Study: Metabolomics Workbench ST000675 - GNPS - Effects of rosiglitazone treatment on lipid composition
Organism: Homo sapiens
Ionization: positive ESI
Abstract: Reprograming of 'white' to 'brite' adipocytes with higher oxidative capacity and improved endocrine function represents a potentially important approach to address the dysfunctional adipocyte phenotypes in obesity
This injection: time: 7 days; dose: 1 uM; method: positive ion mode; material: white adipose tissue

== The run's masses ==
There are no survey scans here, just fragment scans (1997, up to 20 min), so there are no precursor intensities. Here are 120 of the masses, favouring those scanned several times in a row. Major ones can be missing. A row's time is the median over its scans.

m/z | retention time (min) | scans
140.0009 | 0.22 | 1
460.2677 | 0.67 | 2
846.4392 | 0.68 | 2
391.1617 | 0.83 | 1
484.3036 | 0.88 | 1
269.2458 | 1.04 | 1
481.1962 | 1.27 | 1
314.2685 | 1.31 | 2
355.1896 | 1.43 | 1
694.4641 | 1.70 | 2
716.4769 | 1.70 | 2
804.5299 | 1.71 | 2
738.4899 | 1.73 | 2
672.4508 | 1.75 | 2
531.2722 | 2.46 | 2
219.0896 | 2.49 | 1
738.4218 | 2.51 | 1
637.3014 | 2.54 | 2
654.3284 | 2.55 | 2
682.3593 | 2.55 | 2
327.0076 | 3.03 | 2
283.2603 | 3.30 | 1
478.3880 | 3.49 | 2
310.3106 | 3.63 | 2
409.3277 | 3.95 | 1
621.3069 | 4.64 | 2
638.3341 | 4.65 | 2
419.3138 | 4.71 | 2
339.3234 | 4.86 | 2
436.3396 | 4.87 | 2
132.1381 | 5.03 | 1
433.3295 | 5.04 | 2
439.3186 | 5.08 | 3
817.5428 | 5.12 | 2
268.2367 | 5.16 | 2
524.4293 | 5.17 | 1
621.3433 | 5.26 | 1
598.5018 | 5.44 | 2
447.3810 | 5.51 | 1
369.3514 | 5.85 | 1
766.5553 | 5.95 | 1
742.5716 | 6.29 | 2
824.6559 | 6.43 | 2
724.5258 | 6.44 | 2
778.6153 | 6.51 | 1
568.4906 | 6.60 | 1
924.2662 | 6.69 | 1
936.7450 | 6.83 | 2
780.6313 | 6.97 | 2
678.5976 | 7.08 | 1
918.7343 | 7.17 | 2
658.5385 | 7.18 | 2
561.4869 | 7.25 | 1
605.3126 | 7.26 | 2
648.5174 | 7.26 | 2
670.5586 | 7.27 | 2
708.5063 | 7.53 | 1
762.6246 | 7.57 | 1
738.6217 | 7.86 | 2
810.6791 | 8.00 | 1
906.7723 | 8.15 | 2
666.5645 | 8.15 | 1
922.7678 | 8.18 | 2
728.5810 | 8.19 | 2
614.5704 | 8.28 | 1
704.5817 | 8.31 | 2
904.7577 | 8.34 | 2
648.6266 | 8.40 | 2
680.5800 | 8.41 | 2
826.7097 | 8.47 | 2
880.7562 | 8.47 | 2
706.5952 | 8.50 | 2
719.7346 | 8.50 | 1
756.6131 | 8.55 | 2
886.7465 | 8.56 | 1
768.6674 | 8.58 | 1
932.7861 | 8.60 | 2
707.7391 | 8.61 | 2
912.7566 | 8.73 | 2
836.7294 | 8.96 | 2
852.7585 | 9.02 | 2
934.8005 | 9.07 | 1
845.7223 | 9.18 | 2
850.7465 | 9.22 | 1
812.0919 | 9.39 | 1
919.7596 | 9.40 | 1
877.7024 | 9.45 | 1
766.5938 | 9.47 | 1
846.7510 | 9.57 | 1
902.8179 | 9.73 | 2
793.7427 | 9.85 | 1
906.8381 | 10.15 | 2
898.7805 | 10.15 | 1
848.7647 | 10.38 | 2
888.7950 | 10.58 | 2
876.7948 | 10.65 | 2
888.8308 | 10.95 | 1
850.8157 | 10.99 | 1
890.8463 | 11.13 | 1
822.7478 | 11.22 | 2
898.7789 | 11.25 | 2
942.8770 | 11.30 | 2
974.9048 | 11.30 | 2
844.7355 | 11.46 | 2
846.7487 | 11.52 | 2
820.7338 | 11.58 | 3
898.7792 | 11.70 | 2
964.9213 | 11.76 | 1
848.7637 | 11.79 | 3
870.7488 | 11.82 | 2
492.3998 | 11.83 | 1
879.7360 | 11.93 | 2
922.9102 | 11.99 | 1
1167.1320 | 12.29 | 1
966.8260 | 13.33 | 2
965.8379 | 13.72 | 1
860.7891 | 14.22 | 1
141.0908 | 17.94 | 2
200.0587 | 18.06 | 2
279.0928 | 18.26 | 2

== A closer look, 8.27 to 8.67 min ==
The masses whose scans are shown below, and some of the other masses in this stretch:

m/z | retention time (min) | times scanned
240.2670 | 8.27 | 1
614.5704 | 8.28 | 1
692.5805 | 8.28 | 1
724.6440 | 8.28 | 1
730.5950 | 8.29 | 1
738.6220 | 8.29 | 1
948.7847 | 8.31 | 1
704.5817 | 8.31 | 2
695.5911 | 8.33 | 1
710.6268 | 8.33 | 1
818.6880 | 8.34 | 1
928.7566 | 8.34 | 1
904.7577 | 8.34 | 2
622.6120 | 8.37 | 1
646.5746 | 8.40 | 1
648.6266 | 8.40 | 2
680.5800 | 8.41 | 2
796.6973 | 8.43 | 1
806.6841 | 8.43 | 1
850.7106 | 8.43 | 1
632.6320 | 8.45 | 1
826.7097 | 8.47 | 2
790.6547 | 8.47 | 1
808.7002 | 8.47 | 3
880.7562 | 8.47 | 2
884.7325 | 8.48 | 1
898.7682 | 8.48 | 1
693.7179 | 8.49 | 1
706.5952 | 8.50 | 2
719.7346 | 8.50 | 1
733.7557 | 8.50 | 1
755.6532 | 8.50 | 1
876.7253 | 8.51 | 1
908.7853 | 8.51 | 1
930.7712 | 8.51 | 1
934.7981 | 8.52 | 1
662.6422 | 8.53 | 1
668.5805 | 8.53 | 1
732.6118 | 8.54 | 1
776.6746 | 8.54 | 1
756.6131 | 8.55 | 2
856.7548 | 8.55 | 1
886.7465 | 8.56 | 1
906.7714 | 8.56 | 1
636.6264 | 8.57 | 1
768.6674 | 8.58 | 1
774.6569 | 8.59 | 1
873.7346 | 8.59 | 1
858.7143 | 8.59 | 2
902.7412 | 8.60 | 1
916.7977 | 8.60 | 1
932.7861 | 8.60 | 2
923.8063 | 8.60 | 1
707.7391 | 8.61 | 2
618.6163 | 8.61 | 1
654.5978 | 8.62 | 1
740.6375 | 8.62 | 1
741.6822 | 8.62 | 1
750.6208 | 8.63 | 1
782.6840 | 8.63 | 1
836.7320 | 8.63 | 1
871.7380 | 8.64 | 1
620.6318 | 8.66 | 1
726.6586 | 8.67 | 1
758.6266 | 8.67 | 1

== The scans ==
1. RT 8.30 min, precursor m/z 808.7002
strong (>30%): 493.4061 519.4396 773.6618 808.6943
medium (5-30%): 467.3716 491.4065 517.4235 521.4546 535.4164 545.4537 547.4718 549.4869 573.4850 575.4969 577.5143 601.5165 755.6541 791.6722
Best ion formula, uncertain: C49H94NO7+.
Peak formulas, by exact mass:
  467.3716: C28H51O5+
  491.4065: C31H55O4+
  493.4061: C27H57O7+
  519.4396: C33H59O4+
  521.4546: C33H61O4+
  547.4718: C35H63O4+
  549.4869: C35H65O4+
  577.5143: C37H69O4+
  755.6541: C49H87O5+
  773.6618: C49H89O6+
  791.6722: C49H91O7+
  808.6943: C49H94NO7+ (precursor)

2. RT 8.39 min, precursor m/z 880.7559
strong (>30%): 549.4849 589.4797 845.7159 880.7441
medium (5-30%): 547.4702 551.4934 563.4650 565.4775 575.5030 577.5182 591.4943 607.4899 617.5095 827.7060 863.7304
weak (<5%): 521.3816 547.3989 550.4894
The ion is C53H102NO8+. Confidence 0.93.
Peak formulas, by exact mass:
  547.4702: C35H63O4+
  549.4849: C35H65O4+
  563.4650: C35H63O5+
  565.4775: C35H65O5+
  575.5030: C37H67O4+
  577.5182: C37H69O4+
  591.4943: C37H67O5+
  607.4899: C37H67O6+
  827.7060: C53H95O6+
  845.7159: C53H97O7+
  863.7304: C53H99O8+

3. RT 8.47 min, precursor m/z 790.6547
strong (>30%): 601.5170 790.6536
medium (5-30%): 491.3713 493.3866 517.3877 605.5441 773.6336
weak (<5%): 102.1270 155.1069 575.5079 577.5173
Best ion formula, uncertain: C48H88NO7+.
Peak formulas, by exact mass:
  155.1069: C9H15O2+
  491.3713: C30H51O5+
  493.3866: C30H53O5+
  517.3877: C32H53O5+
  575.5079: C37H67O4+
  577.5173: C37H69O4+
  601.5170: C39H69O4+
  773.6336: C48H85O7+
  790.6536: C48H88NO7+ (precursor)

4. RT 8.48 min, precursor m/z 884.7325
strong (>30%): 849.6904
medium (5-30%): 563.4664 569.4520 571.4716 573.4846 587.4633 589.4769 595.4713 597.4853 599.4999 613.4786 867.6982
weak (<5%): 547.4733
Best ion formula, uncertain: C55H98NO7+. Another ion of the same compound would help confirm this. Confidence 0.54.
Peak formulas, by exact mass:
  547.4733: C35H63O4+
  563.4664: C35H63O5+
  569.4520: C37H61O4+
  571.4716: C37H63O4+
  573.4846: C37H65O4+
  587.4633: C37H63O5+
  595.4713: C39H63O4+
  597.4853: C39H65O4+
  599.4999: C39H67O4+
  613.4786: C39H65O5+
  849.6904: C55H93O6+

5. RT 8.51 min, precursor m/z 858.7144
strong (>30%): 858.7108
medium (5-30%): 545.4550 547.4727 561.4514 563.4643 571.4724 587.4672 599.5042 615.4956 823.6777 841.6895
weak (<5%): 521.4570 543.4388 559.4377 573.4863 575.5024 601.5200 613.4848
Best ion formula, uncertain: C53H96NO7+.
Peak formulas, by exact mass:
  521.4570: C33H61O4+
  543.4388: C35H59O4+
  545.4550: C35H61O4+
  547.4727: C35H63O4+
  559.4377: C35H59O5+
  561.4514: C35H61O5+
  563.4643: C35H63O5+
  571.4724: C37H63O4+
  573.4863: C37H65O4+
  575.5024: C37H67O4+
  587.4672: C37H63O5+
  599.5042: C39H67O4+
  601.5200: C39H69O4+
  613.4848: C39H65O5+
  615.4956: C39H67O5+
  823.6777: C53H91O6+
  841.6895: C53H93O7+
  858.7108: C53H96NO7+ (precursor)

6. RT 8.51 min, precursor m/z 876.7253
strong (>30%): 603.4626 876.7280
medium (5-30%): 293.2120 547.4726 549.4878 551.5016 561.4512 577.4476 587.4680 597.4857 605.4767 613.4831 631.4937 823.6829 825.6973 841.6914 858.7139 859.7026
C53H98NO8+; most likely C53H94O8 as [M+NH4]+. No structure assigned. Confidence 0.98. Likely class: Glycerolipids.
Peak formulas, by exact mass:
  293.2120: C18H29O3+
  547.4726: C35H63O4+
  549.4878: C35H65O4+
  551.5016: C35H67O4+
  561.4512: C35H61O5+
  577.4476: C35H61O6+
  587.4680: C37H63O5+
  603.4626: C37H63O6+
  605.4767: C37H65O6+
  631.4937: C39H67O6+
  823.6829: C53H91O6+
  841.6914: C53H93O7+
  858.7139: C53H96NO7+
  859.7026: C53H95O8+
  876.7280: C53H98NO8+ (precursor)

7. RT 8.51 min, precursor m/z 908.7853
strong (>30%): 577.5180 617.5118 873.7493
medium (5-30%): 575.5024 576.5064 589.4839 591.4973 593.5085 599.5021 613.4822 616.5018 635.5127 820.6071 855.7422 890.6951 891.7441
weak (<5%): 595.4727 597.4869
The ion is C55H106NO8+. Confidence 0.96.
Peak formulas, by exact mass:
  575.5024: C37H67O4+
  577.5180: C37H69O4+
  591.4973: C37H67O5+
  593.5085: C37H69O5+
  855.7422: C55H99O6+
  873.7493: C55H101O7+

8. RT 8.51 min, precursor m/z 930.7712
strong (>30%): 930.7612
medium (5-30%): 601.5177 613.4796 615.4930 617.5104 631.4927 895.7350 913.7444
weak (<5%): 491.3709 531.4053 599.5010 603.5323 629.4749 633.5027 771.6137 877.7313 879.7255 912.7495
Best ion formula, uncertain: C57H104NO8+.
Peak formulas, by exact mass:
  531.4053: C33H55O5+
  599.5010: C39H67O4+
  601.5177: C39H69O4+
  603.5323: C39H71O4+
  613.4796: C39H65O5+
  615.4930: C39H67O5+
  617.5104: C39H69O5+
  629.4749: C39H65O6+
  631.4927: C39H67O6+
  771.6137: C48H83O7+
  877.7313: C57H97O6+
  895.7350: C57H99O7+
  913.7444: C57H101O8+

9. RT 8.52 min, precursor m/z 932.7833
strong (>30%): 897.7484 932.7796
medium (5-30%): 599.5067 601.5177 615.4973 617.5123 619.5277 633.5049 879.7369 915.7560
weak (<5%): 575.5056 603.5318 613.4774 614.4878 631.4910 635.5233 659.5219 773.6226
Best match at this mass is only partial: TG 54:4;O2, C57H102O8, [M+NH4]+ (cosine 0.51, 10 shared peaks). Mass differences fit NH3 to 915.7560, H2O + NH3 to 897.7484.

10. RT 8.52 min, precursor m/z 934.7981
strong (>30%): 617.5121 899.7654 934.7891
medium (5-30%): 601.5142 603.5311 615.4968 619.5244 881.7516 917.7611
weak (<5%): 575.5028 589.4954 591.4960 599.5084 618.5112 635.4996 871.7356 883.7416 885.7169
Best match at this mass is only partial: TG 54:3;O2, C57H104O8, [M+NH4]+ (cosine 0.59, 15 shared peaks). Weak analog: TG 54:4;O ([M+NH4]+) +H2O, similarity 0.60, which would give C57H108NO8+. Mass differences fit H2O + NH3 to 899.7654.

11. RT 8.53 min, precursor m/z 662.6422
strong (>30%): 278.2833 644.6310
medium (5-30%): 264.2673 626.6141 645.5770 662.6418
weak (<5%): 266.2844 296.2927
Tentatively the lipid Cer 43:2;O2 (C43H83NO3, [M+H]+). Confidence 0.58.
Peak formulas, by exact mass:
  264.2673: C18H34N+
  266.2844: C18H36N+
  278.2833: C19H36N+
  296.2927: C19H38NO+
  644.6310: C43H82NO2+
  662.6418: C43H84NO3+ (precursor)

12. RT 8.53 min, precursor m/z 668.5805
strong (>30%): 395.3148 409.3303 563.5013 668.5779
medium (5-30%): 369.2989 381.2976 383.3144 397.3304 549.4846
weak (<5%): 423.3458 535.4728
[M+NH4]+ of TG 37:1, C40H74O6 (rule-based lipid annotation). Sum composition; the individual chains are not resolved.
Peak formulas, by exact mass:
  369.2989: C22H41O4+
  381.2976: C23H41O4+
  383.3144: C23H43O4+
  395.3148: C24H43O4+
  397.3304: C24H45O4+
  409.3303: C25H45O4+
  423.3458: C26H47O4+
  535.4728: C34H63O4+
  549.4846: C35H65O4+
  563.5013: C36H67O4+
  668.5779: C40H78NO6+ (precursor)

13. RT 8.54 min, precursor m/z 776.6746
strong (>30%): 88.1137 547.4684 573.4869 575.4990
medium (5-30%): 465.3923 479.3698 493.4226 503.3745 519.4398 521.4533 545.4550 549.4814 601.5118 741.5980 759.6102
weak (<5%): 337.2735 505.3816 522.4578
Best ion formula, uncertain: C48H90NO6+.
Peak formulas, by exact mass:
  337.2735: C21H37O3+
  465.3923: C29H53O4+
  479.3698: C29H51O5+
  493.4226: C31H57O4+
  519.4398: C33H59O4+
  521.4533: C33H61O4+
  545.4550: C35H61O4+
  547.4684: C35H63O4+
  573.4869: C37H65O4+
  575.4990: C37H67O4+

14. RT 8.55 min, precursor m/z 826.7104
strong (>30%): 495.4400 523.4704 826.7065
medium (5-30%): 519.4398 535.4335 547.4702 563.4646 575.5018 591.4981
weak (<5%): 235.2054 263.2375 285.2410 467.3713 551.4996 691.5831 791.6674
Best ion formula, uncertain: C49H96NO8+.

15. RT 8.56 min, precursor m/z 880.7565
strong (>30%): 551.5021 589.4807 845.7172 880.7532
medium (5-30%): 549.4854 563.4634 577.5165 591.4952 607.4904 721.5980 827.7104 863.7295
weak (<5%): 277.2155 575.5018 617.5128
The ion is C53H102NO8+. Confidence 0.93.
Peak formulas, by exact mass:
  277.2155: C18H29O2+
  549.4854: C35H65O4+
  551.5021: C35H67O4+
  563.4634: C35H63O5+
  575.5018: C37H67O4+
  577.5165: C37H69O4+
  591.4952: C37H67O5+
  607.4904: C37H67O6+
  721.5980: C44H81O7+
  827.7104: C53H95O6+
  845.7172: C53H97O7+
  863.7295: C53H99O8+
  880.7532: C53H102NO8+ (precursor)

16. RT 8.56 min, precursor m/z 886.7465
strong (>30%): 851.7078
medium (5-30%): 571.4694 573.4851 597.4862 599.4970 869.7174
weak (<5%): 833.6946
Best ion formula, uncertain: C55H100NO7+.
Peak formulas, by exact mass:
  571.4694: C37H63O4+
  573.4851: C37H65O4+
  597.4862: C39H65O4+
  833.6946: C55H93O5+
  851.7078: C55H95O6+
  869.7174: C55H97O7+

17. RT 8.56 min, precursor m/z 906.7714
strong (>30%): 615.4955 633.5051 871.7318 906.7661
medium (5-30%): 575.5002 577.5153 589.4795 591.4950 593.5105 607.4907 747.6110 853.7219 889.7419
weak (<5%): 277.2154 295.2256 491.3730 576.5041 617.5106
Level 3: C55H100O8 | [M+NH4]+ | TG 52:3;O2 or isomer.
Peak formulas, by exact mass:
  277.2154: C18H29O2+
  295.2256: C18H31O3+
  491.3730: C30H51O5+
  575.5002: C37H67O4+
  577.5153: C37H69O4+
  589.4795: C37H65O5+
  607.4907: C37H67O6+
  747.6110: C46H83O7+
  853.7219: C55H97O6+
  906.7661: C55H104NO8+ (precursor)

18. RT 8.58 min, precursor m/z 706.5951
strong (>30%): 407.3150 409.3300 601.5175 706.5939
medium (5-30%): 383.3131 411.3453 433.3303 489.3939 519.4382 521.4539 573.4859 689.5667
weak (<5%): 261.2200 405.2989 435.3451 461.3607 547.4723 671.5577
Lipid: TG 40:3 (C43H76O6, [M+NH4]+).
Peak formulas, by exact mass:
  261.2200: C18H29O+
  383.3131: C23H43O4+
  405.2989: C25H41O4+
  407.3150: C25H43O4+
  409.3300: C25H45O4+
  411.3453: C25H47O4+
  433.3303: C27H45O4+
  435.3451: C27H47O4+
  461.3607: C29H49O4+
  489.3939: C31H53O4+
  519.4382: C33H59O4+
  521.4539: C33H61O4+
  547.4723: C35H63O4+
  573.4859: C37H65O4+
  601.5175: C39H69O4+
  671.5577: C43H75O5+
  689.5667: C43H77O6+
  706.5939: C43H80NO6+ (precursor)

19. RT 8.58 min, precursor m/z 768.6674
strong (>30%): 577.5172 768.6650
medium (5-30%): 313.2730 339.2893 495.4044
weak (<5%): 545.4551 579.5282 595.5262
Best ion formula, uncertain: C46H90NO7+.
Peak formulas, by exact mass:
  313.2730: C19H37O3+
  339.2893: C21H39O3+
  495.4044: C30H55O5+
  577.5172: C37H69O4+
  595.5262: C37H71O5+
  768.6650: C46H90NO7+ (precursor)

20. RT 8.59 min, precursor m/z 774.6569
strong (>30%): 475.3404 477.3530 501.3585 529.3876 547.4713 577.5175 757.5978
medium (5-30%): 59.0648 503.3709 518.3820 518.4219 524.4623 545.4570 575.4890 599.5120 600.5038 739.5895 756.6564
Best ion formula, uncertain: C48H88NO6+.

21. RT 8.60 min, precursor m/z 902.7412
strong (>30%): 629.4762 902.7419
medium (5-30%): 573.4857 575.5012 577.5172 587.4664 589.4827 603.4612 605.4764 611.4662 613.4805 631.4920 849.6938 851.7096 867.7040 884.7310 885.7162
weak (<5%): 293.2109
The ion is C55H100NO8+. Confidence 0.99.
Peak formulas, by exact mass:
  293.2109: C18H29O3+
  573.4857: C37H65O4+
  575.5012: C37H67O4+
  577.5172: C37H69O4+
  587.4664: C37H63O5+
  589.4827: C37H65O5+
  603.4612: C37H63O6+
  605.4764: C37H65O6+
  613.4805: C39H65O5+
  629.4762: C39H65O6+
  631.4920: C39H67O6+
  849.6938: C55H93O6+
  867.7040: C55H95O7+
  884.7310: C55H98NO7+
  885.7162: C55H97O8+
  902.7419: C55H100NO8+ (precursor)

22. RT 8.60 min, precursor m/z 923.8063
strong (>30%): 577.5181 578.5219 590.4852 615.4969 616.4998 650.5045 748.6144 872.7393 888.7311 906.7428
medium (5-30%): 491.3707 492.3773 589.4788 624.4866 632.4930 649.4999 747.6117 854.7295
Best ion formula, uncertain: C55H107N2O8+. Another ion of the same compound would help confirm this. Confidence 0.64.
Peak formulas, by exact mass:
  589.4788: C32H65N2O7+
  615.4969: C34H67N2O7+
  624.4866: C36H66NO7+

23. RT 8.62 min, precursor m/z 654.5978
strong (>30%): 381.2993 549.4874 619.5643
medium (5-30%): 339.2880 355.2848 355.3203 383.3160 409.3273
C40H80NO5+; most likely C40H76O5 as [M+NH4]+. No structure assigned. A better scan would help confirm this. Confidence 0.77.
Peak formulas, by exact mass:
  339.2880: C21H39O3+
  355.2848: C21H39O4+
  355.3203: C22H43O3+
  383.3160: C23H43O4+
  619.5643: C40H75O4+

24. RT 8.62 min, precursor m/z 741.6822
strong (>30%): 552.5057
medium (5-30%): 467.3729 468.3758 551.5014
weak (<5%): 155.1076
Formula candidates: C48H89N2O3+ 0.68. Top candidate: [M+H]+ of C48H88N2O3.

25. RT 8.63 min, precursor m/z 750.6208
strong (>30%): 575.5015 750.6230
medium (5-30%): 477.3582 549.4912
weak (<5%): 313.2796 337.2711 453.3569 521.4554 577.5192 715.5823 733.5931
Best ion formula, uncertain: C45H84NO7+.
Peak formulas, by exact mass:
  337.2711: C21H37O3+
  453.3569: C27H49O5+
  477.3582: C29H49O5+
  521.4554: C33H61O4+
  549.4912: C35H65O4+
  575.5015: C37H67O4+
  577.5192: C37H69O4+
  715.5823: C45H79O6+
  733.5931: C45H81O7+
  750.6230: C45H84NO7+ (precursor)

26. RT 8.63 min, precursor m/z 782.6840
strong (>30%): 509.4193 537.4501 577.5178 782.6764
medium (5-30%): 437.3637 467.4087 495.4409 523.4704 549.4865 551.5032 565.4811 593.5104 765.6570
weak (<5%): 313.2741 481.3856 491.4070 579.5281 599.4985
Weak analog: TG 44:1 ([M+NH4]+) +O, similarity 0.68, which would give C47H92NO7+. Mass differences fit NH3 to 765.6570.

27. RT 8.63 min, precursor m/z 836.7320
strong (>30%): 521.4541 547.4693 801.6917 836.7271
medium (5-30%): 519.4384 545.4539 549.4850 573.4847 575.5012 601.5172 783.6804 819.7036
Best ion formula, uncertain: C51H98NO7+.
Peak formulas, by exact mass:
  519.4384: C33H59O4+
  521.4541: C33H61O4+
  547.4693: C35H63O4+
  549.4850: C35H65O4+
  575.5012: C37H67O4+
  783.6804: C51H91O5+
  801.6917: C51H93O6+
  819.7036: C51H95O7+
  836.7271: C51H98NO7+ (precursor)

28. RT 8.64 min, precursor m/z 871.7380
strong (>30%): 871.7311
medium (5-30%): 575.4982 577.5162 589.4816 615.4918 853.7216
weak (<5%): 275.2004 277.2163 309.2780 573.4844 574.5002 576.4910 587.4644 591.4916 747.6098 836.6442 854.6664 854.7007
Elutes with scan 17, and together they fit one molecule, C55H100O8, as [M+NH4]+ there and [M+H-H2O]+ here. The ion is then C55H99O7+.
Peak formulas, by exact mass:
  275.2004: C18H27O2+
  277.2163: C18H29O2+
  309.2780: C20H37O2+
  573.4844: C37H65O4+
  575.4982: C37H67O4+
  577.5162: C37H69O4+
  587.4644: C37H63O5+
  589.4816: C37H65O5+
  747.6098: C46H83O7+
  853.7216: C55H97O6+
  871.7311: C55H99O7+ (precursor)

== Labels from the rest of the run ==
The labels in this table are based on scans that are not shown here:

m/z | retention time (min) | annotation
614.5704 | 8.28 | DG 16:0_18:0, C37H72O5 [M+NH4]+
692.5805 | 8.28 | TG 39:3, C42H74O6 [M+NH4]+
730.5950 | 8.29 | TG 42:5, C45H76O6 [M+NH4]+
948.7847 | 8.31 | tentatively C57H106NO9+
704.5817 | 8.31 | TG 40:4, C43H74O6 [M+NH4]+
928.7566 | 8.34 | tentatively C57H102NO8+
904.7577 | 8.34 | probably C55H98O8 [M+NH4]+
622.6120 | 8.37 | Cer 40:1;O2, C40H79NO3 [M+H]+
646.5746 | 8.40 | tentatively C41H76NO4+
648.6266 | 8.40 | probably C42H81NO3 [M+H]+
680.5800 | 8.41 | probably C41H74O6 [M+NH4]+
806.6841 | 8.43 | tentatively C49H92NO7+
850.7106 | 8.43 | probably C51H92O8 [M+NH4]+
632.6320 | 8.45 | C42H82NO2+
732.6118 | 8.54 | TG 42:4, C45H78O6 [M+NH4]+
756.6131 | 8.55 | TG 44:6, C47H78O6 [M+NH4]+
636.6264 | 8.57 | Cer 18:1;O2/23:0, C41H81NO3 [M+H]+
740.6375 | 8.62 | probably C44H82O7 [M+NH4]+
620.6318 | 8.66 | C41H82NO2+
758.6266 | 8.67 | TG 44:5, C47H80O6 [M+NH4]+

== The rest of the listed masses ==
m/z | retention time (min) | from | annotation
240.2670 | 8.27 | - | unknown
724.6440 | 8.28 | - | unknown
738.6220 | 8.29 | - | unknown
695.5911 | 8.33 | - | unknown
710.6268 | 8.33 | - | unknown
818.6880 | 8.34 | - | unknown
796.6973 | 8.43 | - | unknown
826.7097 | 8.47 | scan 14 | tentatively C49H96NO8+
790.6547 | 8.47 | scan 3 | tentatively C48H88NO7+
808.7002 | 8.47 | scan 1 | tentatively C49H94NO7+
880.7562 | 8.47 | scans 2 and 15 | C53H102NO8+
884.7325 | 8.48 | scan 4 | tentatively C55H98NO7+
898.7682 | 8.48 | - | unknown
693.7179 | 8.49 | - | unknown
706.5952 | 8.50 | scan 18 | TG 40:3, C43H76O6 [M+NH4]+
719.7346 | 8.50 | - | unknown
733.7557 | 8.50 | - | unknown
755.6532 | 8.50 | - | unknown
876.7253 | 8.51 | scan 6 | probably C53H94O8 [M+NH4]+
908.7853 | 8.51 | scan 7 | C55H106NO8+
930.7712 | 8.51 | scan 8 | tentatively C57H104NO8+
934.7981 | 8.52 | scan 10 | unknown
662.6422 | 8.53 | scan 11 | tentatively Cer 43:2;O2, C43H83NO3 [M+H]+
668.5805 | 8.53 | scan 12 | TG 37:1, C40H74O6 [M+NH4]+
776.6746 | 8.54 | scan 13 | tentatively C48H90NO6+
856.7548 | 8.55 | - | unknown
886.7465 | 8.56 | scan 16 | tentatively C55H100NO7+
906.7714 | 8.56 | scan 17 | tentatively TG 52:3;O2 or an isomer, C55H100O8 [M+NH4]+
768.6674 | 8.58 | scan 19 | tentatively C46H90NO7+
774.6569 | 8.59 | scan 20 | tentatively C48H88NO6+
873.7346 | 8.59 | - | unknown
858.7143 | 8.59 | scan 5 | tentatively C53H96NO7+
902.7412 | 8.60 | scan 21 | C55H100NO8+
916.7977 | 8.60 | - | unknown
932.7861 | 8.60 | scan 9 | unknown
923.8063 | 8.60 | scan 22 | tentatively C55H107N2O8+
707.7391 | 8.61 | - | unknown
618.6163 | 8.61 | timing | probably [M+H-H2O]+ of the molecule that gives 636.6264 (Cer 18:1;O2/23:0)
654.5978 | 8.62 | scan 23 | probably C40H76O5 [M+NH4]+
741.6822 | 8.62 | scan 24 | unknown
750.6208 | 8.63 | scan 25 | tentatively C45H84NO7+
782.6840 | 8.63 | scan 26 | unknown
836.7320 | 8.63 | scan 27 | tentatively C51H98NO7+
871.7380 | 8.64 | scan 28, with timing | probably [M+H-H2O]+ of the molecule that gives 906.7714 (tentatively TG 52:3;O2 or an isomer)
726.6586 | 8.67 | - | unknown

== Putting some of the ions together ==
- At 8.56 min, 2 masses probably come from one molecule, tentatively TG 52:3;O2 or an isomer (C55H100O8): 906.7714 [M+NH4]+ and 871.7380 [M+H-H2O]+.
- At 8.57 min, 2 masses probably come from one molecule, Cer 18:1;O2/23:0 (C41H81NO3): 636.6264 [M+H]+ and 618.6163 [M+H-H2O]+.